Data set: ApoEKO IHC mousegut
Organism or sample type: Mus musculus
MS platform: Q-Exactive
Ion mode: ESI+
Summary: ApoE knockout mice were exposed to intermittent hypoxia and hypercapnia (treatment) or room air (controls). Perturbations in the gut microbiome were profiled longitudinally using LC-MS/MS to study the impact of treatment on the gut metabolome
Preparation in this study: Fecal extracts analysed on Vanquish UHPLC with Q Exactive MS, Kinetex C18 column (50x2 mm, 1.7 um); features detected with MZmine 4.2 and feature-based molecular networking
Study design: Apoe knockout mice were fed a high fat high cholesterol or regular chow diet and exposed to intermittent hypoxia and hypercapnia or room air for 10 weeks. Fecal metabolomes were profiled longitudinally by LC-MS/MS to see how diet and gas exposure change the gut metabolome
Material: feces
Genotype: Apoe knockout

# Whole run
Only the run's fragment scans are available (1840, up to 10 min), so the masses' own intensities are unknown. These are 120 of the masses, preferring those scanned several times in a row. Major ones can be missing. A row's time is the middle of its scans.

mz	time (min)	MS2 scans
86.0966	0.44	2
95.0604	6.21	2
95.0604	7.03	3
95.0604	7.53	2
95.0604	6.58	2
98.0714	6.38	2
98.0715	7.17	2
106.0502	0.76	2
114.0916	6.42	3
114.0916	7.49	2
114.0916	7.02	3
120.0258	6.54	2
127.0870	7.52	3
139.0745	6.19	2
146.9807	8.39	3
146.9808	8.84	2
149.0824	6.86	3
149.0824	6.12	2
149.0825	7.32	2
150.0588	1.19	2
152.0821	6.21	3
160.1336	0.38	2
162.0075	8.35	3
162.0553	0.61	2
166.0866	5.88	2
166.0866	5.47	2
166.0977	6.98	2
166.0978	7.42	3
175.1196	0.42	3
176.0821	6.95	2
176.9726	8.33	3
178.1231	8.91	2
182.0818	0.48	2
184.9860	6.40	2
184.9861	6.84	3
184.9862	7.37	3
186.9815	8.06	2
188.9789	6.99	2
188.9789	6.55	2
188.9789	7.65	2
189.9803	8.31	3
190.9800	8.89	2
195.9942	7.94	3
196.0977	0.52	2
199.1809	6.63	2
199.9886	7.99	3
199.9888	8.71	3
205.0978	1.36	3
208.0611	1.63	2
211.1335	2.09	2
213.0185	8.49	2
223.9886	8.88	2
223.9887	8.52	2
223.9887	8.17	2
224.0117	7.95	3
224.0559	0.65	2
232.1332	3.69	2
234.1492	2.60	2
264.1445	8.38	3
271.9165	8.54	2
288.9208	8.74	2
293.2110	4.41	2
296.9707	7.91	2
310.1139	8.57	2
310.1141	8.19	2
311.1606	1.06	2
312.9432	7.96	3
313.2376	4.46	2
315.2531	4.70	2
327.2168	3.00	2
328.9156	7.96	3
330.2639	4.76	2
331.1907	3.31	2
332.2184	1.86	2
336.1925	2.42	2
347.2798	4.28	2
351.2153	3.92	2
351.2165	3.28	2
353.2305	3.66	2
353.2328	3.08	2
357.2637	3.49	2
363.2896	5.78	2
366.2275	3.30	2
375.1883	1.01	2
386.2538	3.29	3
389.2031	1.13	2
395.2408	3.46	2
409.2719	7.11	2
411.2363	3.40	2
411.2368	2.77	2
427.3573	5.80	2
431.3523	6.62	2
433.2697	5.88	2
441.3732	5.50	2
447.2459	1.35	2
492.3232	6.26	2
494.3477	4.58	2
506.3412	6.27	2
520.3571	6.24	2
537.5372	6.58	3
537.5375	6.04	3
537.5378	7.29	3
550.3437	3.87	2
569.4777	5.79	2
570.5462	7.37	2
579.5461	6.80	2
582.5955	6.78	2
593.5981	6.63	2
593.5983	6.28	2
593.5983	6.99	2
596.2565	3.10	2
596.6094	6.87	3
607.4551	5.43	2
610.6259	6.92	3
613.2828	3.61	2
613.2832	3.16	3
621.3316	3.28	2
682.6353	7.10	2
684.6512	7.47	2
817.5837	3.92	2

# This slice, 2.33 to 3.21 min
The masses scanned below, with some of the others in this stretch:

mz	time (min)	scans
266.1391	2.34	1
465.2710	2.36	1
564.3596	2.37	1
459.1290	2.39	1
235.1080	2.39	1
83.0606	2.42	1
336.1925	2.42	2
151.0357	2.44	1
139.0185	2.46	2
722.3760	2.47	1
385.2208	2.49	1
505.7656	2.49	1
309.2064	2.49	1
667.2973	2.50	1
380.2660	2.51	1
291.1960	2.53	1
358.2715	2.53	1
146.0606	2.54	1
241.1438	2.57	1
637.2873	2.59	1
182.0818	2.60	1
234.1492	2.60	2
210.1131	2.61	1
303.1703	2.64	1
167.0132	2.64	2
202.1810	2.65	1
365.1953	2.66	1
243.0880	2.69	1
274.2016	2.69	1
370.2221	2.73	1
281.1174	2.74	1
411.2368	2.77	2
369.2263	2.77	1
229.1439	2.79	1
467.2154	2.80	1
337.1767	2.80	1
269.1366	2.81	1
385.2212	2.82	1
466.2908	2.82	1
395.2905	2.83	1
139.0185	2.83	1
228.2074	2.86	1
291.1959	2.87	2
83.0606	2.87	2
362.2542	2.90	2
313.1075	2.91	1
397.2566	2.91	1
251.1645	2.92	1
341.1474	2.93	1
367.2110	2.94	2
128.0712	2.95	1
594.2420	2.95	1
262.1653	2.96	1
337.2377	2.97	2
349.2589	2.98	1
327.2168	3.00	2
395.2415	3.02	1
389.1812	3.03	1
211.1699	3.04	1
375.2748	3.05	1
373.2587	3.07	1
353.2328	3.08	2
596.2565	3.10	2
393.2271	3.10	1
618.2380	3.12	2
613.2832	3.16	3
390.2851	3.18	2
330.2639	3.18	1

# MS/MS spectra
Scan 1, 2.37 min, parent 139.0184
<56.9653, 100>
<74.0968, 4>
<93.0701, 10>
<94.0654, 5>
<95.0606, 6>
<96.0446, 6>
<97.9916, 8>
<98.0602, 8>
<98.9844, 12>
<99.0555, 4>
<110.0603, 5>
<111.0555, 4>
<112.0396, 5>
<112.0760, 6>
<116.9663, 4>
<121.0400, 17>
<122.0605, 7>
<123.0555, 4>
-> Likely inorganic or metal-containing ion. This scan alone may not settle the call.

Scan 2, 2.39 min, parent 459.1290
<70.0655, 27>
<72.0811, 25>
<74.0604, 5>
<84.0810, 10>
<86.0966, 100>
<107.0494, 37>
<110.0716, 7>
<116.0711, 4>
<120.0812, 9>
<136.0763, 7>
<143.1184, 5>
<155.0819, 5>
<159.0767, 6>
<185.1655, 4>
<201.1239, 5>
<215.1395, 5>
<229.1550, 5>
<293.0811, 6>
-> Fragments with one fitting formula: 159.0767 C6H11N2O3+, 155.0819 C7H11N2O2+, 143.1184 C7H15N2O+, 136.0763 C8H10NO+, 120.0812 C8H10N+, 110.0716 C5H8N3+, 107.0494 C7H7O+, 86.0966 C5H12N+, 84.0810 C5H10N+, 74.0604 C3H8NO+, 72.0811 C4H10N+, 70.0655 C4H8N+. Often a marker: 86.0966 (leucine or isoleucine immonium), 70.0655 (proline immonium); isomers are possible.

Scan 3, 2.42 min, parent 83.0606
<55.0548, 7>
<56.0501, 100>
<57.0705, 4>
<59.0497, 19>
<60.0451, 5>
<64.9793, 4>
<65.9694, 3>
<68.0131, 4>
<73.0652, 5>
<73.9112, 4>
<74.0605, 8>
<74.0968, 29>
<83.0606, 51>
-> Tentatively Fomepizole, Cc1cn[nH]c1 (C4H6N2, [M+H]+). Class: Azoles.
Possible structures for C4H6N2 [M+H]+ (probability):
  Fomepizole, Cc1cn[nH]c1 (0.62)
  4-methylimidazole, Cc1cnc[nH]1 (0.06)
  other (0.32)
Peaks:
  83.0606: C4H7N2+ (precursor)
  56.0501: C3H6N+

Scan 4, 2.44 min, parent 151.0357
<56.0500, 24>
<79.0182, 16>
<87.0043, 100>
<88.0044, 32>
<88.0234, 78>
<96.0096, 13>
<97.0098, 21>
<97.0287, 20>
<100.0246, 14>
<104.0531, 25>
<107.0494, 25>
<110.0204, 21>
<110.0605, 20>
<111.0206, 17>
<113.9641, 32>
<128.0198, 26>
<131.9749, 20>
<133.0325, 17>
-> Fragments with one fitting formula: 97.0287 C5H5O2+.

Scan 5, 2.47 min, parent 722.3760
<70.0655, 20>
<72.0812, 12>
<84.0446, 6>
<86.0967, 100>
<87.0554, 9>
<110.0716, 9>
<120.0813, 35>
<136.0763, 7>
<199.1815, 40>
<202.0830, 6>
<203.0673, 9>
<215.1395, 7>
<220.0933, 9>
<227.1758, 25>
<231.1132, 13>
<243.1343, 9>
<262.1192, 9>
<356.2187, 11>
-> Candidate ion formulas, none certain: C38H52N5O9+, score 0.12. Fragments with one fitting formula: 136.0763 C8H10NO+, 120.0813 C8H10N+, 110.0716 C5H8N3+, 87.0554 C3H7N2O+, 86.0967 C5H12N+, 84.0446 C4H6NO+, 72.0812 C4H10N+, 70.0655 C4H8N+. Often a marker: 120.0813 (phenylalanine immonium), 86.0967 (leucine or isoleucine immonium), 70.0655 (proline immonium); isomers are possible.

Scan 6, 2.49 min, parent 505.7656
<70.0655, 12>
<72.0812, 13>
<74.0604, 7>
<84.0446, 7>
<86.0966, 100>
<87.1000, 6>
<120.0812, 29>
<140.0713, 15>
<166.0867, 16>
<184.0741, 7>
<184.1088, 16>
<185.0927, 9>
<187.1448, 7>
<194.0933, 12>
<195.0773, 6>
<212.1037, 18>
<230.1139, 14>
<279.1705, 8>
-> Fragments with one fitting formula: 166.0867 C9H12NO2+, 140.0713 C7H10NO2+, 120.0812 C8H10N+, 86.0966 C5H12N+, 84.0446 C4H6NO+, 74.0604 C3H8NO+, 72.0812 C4H10N+, 70.0655 C4H8N+. Often a marker: 120.0812 (phenylalanine immonium); isomers are possible.

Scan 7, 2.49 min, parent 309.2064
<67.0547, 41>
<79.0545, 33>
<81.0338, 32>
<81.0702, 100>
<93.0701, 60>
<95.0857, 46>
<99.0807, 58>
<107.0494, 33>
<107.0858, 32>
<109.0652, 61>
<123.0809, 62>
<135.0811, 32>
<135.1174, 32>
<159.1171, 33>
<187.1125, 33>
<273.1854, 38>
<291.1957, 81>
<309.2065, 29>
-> Mass differences fit H2O to 291.1957, 2 H2O to 273.1854. Fragments with one fitting formula: 159.1171 C12H15+, 135.1174 C10H15+, 135.0811 C9H11O+, 123.0809 C8H11O+, 109.0652 C7H9O+, 107.0858 C8H11+, 107.0494 C7H7O+, 99.0807 C6H11O+, 95.0857 C7H11+, 93.0701 C7H9+, 81.0702 C6H9+, 81.0338 C5H5O+, 79.0545 C6H7+, 67.0547 C5H7+.

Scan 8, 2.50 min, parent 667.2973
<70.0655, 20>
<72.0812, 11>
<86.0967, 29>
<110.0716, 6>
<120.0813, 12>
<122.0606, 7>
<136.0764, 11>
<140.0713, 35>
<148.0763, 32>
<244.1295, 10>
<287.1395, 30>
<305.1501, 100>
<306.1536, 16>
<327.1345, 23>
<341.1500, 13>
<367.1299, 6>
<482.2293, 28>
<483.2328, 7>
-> C34H43N4O10+; most likely C34H42N4O10 as [M+H]+. No structure assigned.
Possible structures for C34H42N4O10 [M+H]+ (probability):
  COC(=O)C1C(=O)c2c([nH]c(CC3NC(=O)C(C)=C3CCO)c2C)C1c1[nH]c(CC2NC(=O)C(C(O)CO)=C2C)c(C)c1CCC(=O)O (in silico) (0.07)
  Cc1c(C=O)[nH]c(Cc2[nH]c3c(c2C)C(=O)C(C(=O)O)C3c2[nH]c(CC3NC(=O)C(C(O)CO)C3C)c(C)c2CCC(=O)O)c1CCO (in silico) (0.03)
  other (0.90)
Peaks:
  482.2293: C26H32N3O6+
  367.1299: C20H19N2O5+
  341.1500: C19H21N2O4+
  327.1345: C18H19N2O4+
  305.1501: C16H21N2O4+
  287.1395: C16H19N2O3+
  244.1295: C10H18N3O4+
  148.0763: C9H10NO+
  140.0713: C7H10NO2+
  136.0764: C8H10NO+
  122.0606: C7H8NO+
  120.0813: C8H10N+
  110.0716: C5H8N3+
  86.0967: C5H12N+
  72.0812: C4H10N+
  70.0655: C4H8N+

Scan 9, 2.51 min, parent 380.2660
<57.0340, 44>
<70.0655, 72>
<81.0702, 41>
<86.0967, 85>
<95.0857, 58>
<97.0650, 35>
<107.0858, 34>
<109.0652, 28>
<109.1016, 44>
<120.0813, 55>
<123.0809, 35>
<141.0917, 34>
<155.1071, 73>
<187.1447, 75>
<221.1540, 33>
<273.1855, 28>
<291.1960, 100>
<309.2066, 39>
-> Ion formula probably C18H38NO7+.
Peaks:
  309.2066: C18H29O4+
  291.1960: C18H27O3+
  155.1071: C9H15O2+
  141.0917: C8H13O2+
  123.0809: C8H11O+
  109.1016: C8H13+
  109.0652: C7H9O+
  107.0858: C8H11+
  97.0650: C6H9O+
  95.0857: C7H11+
  81.0702: C6H9+
  57.0340: C3H5O+

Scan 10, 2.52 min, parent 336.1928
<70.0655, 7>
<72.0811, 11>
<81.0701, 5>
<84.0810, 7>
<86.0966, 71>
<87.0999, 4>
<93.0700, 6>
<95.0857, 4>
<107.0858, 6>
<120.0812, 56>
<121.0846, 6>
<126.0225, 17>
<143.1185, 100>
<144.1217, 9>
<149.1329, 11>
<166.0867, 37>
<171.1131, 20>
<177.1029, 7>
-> Tentatively Gly-Leu-Phe, CC(C)CC(NC(=O)CN)C(=O)NC(Cc1ccccc1)C(=O)O or a related isomer (C17H25N3O4, [M+H]+).
Possible structures for C17H25N3O4 [M+H]+ (probability):
  Gly-Leu-Phe, CC(C)CC(NC(=O)CN)C(=O)NC(Cc1ccccc1)C(=O)O (0.29)
  Gly-Phe-Leu, CC(C)CC(NC(=O)C(Cc1ccccc1)NC(=O)CN)C(=O)O (0.05)
  Gly-Phe-Ile, CCC(C)C(NC(=O)C(Cc1ccccc1)NC(=O)CN)C(=O)O (0.05)
  Gly-Ile-Phe, CCC(C)C(NC(=O)CN)C(=O)NC(Cc1ccccc1)C(=O)O (0.05)
  other (0.56)
Peaks:
  177.1029: C10H13N2O+
  171.1131: C8H15N2O2+
  166.0867: C9H12NO2+
  149.1329: C11H17+
  143.1185: C7H15N2O+
  120.0812: C8H10N+
  107.0858: C8H11+
  95.0857: C7H11+
  93.0700: C7H9+
  86.0966: C5H12N+
  84.0810: C5H10N+
  81.0701: C6H9+
  72.0811: C4H10N+
  70.0655: C4H8N+

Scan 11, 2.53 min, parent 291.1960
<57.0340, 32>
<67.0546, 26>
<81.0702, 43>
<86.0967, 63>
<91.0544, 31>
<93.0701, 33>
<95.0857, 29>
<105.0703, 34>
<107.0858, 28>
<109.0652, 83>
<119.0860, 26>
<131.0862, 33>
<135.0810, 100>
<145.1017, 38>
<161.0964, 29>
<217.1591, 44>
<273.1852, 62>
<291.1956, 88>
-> Mass differences fit H2O to 273.1852. Fragments with one fitting formula: 145.1017 C11H13+, 135.0810 C9H11O+, 131.0862 C10H11+, 119.0860 C9H11+, 109.0652 C7H9O+, 107.0858 C8H11+, 105.0703 C8H9+, 95.0857 C7H11+, 93.0701 C7H9+, 91.0544 C7H7+, 86.0967 C5H12N+, 81.0702 C6H9+, 67.0546 C5H7+, 57.0340 C3H5O+. Often a marker: 91.0544 (benzyl or tropylium), 86.0967 (leucine or isoleucine immonium); isomers are possible.

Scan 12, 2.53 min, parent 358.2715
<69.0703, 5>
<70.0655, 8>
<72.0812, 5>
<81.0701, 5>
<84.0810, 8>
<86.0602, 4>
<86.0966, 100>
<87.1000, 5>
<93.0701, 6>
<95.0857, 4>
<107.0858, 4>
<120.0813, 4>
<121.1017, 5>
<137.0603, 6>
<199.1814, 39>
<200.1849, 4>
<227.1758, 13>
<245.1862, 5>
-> C18H36N3O4+; most likely C18H35N3O4 as [M+H]+. No structure assigned.
Possible structures for C18H35N3O4 [M+H]+ (probability):
  Leu-leu-leu, CC(C)CC(N)C(=O)NC(CC(C)C)C(=O)NC(CC(C)C)C(=O)O (0.15)
  Ile-Ile-Ile, CCC(C)C(N)C(=O)NC(C(=O)NC(C(=O)O)C(C)CC)C(C)CC (0.04)
  other (0.81)
Peaks:
  245.1862: C12H25N2O3+
  227.1758: C12H23N2O2+
  199.1814: C11H23N2O+
  137.0603: C8H9O2+
  107.0858: C8H11+
  95.0857: C7H11+
  93.0701: C7H9+
  86.0966: C5H12N+
  86.0602: C4H8NO+
  84.0810: C5H10N+
  81.0701: C6H9+
  72.0812: C4H10N+
  70.0655: C4H8N+
  69.0703: C5H9+

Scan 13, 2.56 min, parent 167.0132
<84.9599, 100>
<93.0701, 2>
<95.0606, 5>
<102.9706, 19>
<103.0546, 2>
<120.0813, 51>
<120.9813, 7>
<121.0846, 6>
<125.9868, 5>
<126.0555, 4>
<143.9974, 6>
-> Reads as calcium adduct ion (CaC5H7N2O2+). This scan alone may not settle the call.

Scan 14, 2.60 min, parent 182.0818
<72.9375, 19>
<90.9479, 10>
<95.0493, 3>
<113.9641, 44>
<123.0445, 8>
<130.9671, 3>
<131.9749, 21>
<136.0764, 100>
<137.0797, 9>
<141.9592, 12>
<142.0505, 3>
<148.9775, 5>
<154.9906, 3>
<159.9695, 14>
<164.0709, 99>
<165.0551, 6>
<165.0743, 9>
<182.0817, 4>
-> C9H12NO3+; most likely C9H11NO3 as [M+H]+. No structure assigned.
Peaks:
  182.0817: C9H12NO3+ (precursor)
  165.0551: C9H9O3+
  164.0709: C9H10NO2+
  136.0764: C8H10NO+
  123.0445: C7H7O2+

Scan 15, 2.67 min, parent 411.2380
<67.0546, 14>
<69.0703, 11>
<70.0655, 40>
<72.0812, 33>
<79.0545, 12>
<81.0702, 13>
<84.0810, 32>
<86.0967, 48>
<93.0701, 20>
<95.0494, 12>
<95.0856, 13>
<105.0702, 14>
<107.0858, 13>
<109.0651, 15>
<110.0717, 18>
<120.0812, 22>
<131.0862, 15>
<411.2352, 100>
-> Fragments with one fitting formula: 131.0862 C10H11+, 120.0812 C8H10N+, 110.0717 C5H8N3+, 109.0651 C7H9O+, 107.0858 C8H11+, 105.0702 C8H9+, 95.0856 C7H11+, 95.0494 C6H7O+, 93.0701 C7H9+, 86.0967 C5H12N+, 84.0810 C5H10N+, 81.0702 C6H9+, 79.0545 C6H7+, 72.0812 C4H10N+, 70.0655 C4H8N+, 69.0703 C5H9+, 67.0546 C5H7+. Often a marker: 120.0812 (phenylalanine immonium), 110.0717 (histidine immonium), 86.0967 (leucine or isoleucine immonium); isomers are possible.

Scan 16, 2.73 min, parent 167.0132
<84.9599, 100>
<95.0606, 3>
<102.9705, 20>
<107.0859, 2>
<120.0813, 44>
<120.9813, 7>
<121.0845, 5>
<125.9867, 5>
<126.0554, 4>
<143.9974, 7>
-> Reads as calcium adduct ion (CaC5H7N2O2+).

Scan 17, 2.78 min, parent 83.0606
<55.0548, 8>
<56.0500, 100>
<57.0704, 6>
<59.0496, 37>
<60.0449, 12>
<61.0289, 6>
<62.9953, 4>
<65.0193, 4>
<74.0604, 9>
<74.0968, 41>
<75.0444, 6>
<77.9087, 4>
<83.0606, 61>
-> Tentatively Fomepizole, Cc1cn[nH]c1 (C4H6N2, [M+H]+). Class: Azoles.
Possible structures for C4H6N2 [M+H]+ (probability):
  Fomepizole, Cc1cn[nH]c1 (0.62)
  4-methylimidazole, Cc1cnc[nH]1 (0.06)
  other (0.32)
Peaks:
  83.0606: C4H7N2+ (precursor)
  56.0500: C3H6N+

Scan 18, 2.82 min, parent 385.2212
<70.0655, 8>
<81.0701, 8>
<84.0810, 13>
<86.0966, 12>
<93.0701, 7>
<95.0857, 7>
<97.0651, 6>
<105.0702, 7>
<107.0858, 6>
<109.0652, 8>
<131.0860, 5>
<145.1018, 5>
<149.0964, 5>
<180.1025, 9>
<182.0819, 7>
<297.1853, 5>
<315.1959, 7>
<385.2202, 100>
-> Candidate ion formulas, none certain: C19H30N4NaO3+, score 0.15. Fragments with one fitting formula: 149.0964 C10H13O+, 145.1018 C11H13+, 131.0860 C10H11+, 109.0652 C7H9O+, 107.0858 C8H11+, 105.0702 C8H9+, 97.0651 C6H9O+, 95.0857 C7H11+, 93.0701 C7H9+, 86.0966 C5H12N+, 84.0810 C5H10N+, 81.0701 C6H9+, 70.0655 C4H8N+. Often a marker: 86.0966 (leucine or isoleucine immonium), 84.0810 (lysine or pipecolate immonium), 70.0655 (proline immonium); isomers are possible.

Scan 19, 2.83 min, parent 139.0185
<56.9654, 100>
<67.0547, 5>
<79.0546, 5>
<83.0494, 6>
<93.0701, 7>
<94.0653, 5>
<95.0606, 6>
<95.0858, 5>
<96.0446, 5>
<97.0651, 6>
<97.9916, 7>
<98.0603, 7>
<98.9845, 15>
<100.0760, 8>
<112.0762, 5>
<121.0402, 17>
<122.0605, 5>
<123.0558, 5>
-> Not annotated.

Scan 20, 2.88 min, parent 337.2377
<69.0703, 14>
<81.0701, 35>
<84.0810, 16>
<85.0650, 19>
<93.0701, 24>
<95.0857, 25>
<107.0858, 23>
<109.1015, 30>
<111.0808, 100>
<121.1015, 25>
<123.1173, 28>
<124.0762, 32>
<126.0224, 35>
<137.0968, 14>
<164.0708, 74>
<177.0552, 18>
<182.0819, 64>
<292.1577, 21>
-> Fragments with one fitting formula: 137.0968 C9H13O+, 124.0762 C7H10NO+, 123.1173 C9H15+, 111.0808 C7H11O+, 109.1015 C8H13+, 107.0858 C8H11+, 95.0857 C7H11+, 93.0701 C7H9+, 85.0650 C5H9O+, 84.0810 C5H10N+, 81.0701 C6H9+, 69.0703 C5H9+. Often a marker: 84.0810 (lysine or pipecolate immonium); isomers are possible.

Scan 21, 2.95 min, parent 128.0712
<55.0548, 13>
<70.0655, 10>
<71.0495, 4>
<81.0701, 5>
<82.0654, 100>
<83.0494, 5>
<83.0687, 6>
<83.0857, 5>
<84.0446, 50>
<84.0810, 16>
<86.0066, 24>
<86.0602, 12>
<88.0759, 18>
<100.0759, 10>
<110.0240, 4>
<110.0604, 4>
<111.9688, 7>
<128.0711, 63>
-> Ion formula C6H10NO2+; adduct and structure open. Class: Carboxylic acids and derivatives.
Possible structures for C6H11NO3 [M+H-H2O]+ (probability):
  Allysine, NC(CCCC=O)C(=O)O (0.07)
  5-oxo-norleucine, CC(=O)CCC(N)C(=O)O (0.04)
  4-amino-5-oxohexanoic acid, CC(=O)C(N)CCC(=O)O (0.04)
  other (0.85)
Peaks:
  128.0711: C6H10NO2+ (precursor)
  100.0759: C5H10NO+
  86.0602: C4H8NO+
  84.0810: C5H10N+
  84.0446: C4H6NO+
  83.0494: C5H7O+
  82.0654: C5H8N+
  71.0495: C4H7O+
  70.0655: C4H8N+
  55.0548: C4H7+

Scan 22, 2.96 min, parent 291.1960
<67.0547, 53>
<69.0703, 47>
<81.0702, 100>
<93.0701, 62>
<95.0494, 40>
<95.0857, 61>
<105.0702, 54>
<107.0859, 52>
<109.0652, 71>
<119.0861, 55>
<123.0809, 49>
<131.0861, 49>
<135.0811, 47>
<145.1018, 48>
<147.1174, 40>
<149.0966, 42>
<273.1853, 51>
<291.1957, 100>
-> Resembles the [M+H-H2O]+ spectrum of FA 18:3;O2 (m/z 293.2111); the precursor differs by -H2. Ion formula C18H27O3+. Treat the relationship as a lead only.
Peaks:
  291.1957: C18H27O3+ (precursor)
  273.1853: C18H25O2+
  149.0966: C10H13O+
  147.1174: C11H15+
  145.1018: C11H13+
  135.0811: C9H11O+
  131.0861: C10H11+
  123.0809: C8H11O+
  119.0861: C9H11+
  109.0652: C7H9O+
  107.0859: C8H11+
  105.0702: C8H9+
  95.0857: C7H11+
  95.0494: C6H7O+
  93.0701: C7H9+
  81.0702: C6H9+
  69.0703: C5H9+
  67.0547: C5H7+

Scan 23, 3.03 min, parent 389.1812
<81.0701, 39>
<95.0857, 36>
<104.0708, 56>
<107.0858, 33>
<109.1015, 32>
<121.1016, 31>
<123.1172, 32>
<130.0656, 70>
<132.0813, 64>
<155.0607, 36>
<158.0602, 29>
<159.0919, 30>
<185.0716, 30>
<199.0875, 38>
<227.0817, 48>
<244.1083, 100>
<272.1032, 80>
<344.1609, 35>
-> Mass differences fit CH3NO to 344.1609. Fragments with one fitting formula: 159.0919 C10H11N2+, 132.0813 C9H10N+, 130.0656 C9H8N+, 123.1172 C9H15+, 109.1015 C8H13+, 107.0858 C8H11+, 104.0708 C4H10NO2+, 95.0857 C7H11+, 81.0701 C6H9+. Often a marker: 159.0919 (tryptophan immonium), 130.0656 (indole methylene); isomers are possible.

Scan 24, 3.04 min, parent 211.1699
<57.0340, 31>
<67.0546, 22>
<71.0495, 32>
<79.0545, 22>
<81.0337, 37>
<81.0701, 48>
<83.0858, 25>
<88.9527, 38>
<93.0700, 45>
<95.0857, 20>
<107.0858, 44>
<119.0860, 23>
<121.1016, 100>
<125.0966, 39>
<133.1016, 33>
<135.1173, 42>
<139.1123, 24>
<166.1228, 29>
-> Fragments with one fitting formula: 166.1228 C10H16NO+, 139.1123 C9H15O+, 135.1173 C10H15+, 125.0966 C8H13O+, 107.0858 C8H11+, 95.0857 C7H11+, 93.0700 C7H9+, 83.0858 C6H11+, 81.0701 C6H9+, 81.0337 C5H5O+, 79.0545 C6H7+, 71.0495 C4H7O+, 67.0546 C5H7+, 57.0340 C3H5O+.

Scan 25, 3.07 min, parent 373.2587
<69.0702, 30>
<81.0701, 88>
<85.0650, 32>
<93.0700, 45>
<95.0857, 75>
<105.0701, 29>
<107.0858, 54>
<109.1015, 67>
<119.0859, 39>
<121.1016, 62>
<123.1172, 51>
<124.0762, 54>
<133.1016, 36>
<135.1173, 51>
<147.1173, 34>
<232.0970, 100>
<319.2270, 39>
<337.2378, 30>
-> Mass differences fit 2 H2O to 337.2378, 3 H2O to 319.2270. Fragments with one fitting formula: 147.1173 C11H15+, 135.1173 C10H15+, 133.1016 C10H13+, 124.0762 C7H10NO+, 123.1172 C9H15+, 119.0859 C9H11+, 109.1015 C8H13+, 107.0858 C8H11+, 105.0701 C8H9+, 95.0857 C7H11+, 93.0700 C7H9+, 85.0650 C5H9O+, 81.0701 C6H9+, 69.0702 C5H9+.

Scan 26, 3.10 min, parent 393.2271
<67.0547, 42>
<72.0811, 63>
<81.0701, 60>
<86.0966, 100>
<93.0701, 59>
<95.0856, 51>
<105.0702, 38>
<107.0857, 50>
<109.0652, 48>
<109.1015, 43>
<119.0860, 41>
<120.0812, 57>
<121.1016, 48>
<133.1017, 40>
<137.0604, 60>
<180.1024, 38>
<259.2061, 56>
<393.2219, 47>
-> Fragments with one fitting formula: 137.0604 C8H9O2+, 133.1017 C10H13+, 120.0812 C8H10N+, 119.0860 C9H11+, 109.1015 C8H13+, 109.0652 C7H9O+, 107.0857 C8H11+, 105.0702 C8H9+, 95.0856 C7H11+, 93.0701 C7H9+, 86.0966 C5H12N+, 81.0701 C6H9+, 72.0811 C4H10N+, 67.0547 C5H7+. Often a marker: 120.0812 (phenylalanine immonium), 86.0966 (leucine or isoleucine immonium); isomers are possible.

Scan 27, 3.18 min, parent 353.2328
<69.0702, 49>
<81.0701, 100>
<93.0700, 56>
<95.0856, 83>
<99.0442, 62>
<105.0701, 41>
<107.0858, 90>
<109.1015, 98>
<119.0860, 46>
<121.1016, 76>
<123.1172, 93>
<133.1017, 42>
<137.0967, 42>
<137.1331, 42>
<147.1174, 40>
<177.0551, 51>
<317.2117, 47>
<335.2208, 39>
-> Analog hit: FA 18:2;O3 | [M+H-H2O]+ | delta +42.0106 | +C2H2O. Ion formula C20H33O5+. Treat the relationship as a lead only.
Peaks:
  317.2117: C20H29O3+
  147.1174: C11H15+
  137.0967: C9H13O+
  133.1017: C10H13+
  123.1172: C9H15+
  119.0860: C9H11+
  109.1015: C8H13+
  107.0858: C8H11+
  105.0701: C8H9+
  95.0856: C7H11+
  93.0700: C7H9+
  81.0701: C6H9+
  69.0702: C5H9+

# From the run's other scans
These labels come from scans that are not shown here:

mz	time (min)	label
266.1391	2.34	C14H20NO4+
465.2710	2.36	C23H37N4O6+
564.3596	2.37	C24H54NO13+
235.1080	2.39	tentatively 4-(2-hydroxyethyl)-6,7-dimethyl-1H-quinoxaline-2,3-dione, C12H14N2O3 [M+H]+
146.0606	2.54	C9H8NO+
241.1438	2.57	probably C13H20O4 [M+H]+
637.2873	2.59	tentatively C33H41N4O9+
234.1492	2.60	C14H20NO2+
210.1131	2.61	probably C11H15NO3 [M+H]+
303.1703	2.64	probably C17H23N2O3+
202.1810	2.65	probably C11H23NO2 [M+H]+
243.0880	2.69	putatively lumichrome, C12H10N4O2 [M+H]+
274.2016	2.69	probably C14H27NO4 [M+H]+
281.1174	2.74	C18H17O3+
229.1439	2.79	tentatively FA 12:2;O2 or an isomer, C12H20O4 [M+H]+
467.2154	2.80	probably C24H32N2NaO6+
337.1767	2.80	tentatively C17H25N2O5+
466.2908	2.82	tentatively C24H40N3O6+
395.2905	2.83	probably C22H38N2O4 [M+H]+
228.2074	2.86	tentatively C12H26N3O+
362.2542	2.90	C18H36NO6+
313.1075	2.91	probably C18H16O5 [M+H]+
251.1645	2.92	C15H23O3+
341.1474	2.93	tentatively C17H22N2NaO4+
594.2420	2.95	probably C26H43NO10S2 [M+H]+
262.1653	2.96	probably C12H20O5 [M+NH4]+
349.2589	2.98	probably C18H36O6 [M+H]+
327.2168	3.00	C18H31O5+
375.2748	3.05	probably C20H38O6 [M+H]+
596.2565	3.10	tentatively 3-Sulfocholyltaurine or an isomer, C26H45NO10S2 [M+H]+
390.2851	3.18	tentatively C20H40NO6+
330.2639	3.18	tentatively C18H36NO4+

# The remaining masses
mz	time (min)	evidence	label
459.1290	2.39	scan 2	unlabelled
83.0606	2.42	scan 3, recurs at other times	tentatively Fomepizole, C4H6N2 [M+H]+ (perhaps background, or a peak's tail)
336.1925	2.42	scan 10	tentatively Gly-Leu-Phe or an isomer, C17H25N3O4 [M+H]+
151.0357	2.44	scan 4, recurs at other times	unlabelled (perhaps background, or a peak's tail)
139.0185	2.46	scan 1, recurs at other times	probably an inorganic or metal-containing ion (perhaps background, or a peak's tail)
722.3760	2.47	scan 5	unlabelled
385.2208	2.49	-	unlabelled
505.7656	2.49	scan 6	unlabelled
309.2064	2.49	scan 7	unlabelled
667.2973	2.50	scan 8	probably C34H42N4O10 [M+H]+
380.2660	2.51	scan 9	tentatively C18H38NO7+
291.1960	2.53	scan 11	unlabelled
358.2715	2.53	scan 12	probably C18H35N3O4 [M+H]+
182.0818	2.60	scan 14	probably C9H11NO3 [M+H]+
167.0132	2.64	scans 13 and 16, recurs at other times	probably a calcium adduct ion (perhaps background, or a peak's tail)
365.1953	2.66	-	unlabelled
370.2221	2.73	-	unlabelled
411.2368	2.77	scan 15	unlabelled
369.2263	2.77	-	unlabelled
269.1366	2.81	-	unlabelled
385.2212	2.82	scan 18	unlabelled
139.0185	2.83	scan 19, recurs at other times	unlabelled (perhaps background, or a peak's tail)
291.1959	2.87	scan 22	C18H27O3+
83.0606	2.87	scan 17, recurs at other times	tentatively Fomepizole, C4H6N2 [M+H]+ (perhaps background, or a peak's tail)
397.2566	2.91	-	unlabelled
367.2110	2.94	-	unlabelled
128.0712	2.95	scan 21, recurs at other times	C6H10NO2+ (perhaps background, or a peak's tail)
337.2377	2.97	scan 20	unlabelled
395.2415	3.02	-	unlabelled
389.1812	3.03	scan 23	unlabelled
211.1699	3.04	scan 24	unlabelled
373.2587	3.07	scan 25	unlabelled
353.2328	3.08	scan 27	C20H33O5+
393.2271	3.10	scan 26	unlabelled
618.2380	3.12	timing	probably [M+Na]+ of the molecule that gives 596.2565 (tentatively 3-Sulfocholyltaurine or an isomer)
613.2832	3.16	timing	probably [M+NH4]+ of the molecule that gives 596.2565 (tentatively 3-Sulfocholyltaurine or an isomer)

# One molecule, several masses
- At 3.10 min, 3 masses probably come from one molecule, tentatively 3-Sulfocholyltaurine or an isomer (C26H45NO10S2): 596.2565 [M+H]+, 618.2380 [M+Na]+ and 613.2832 [M+NH4]+.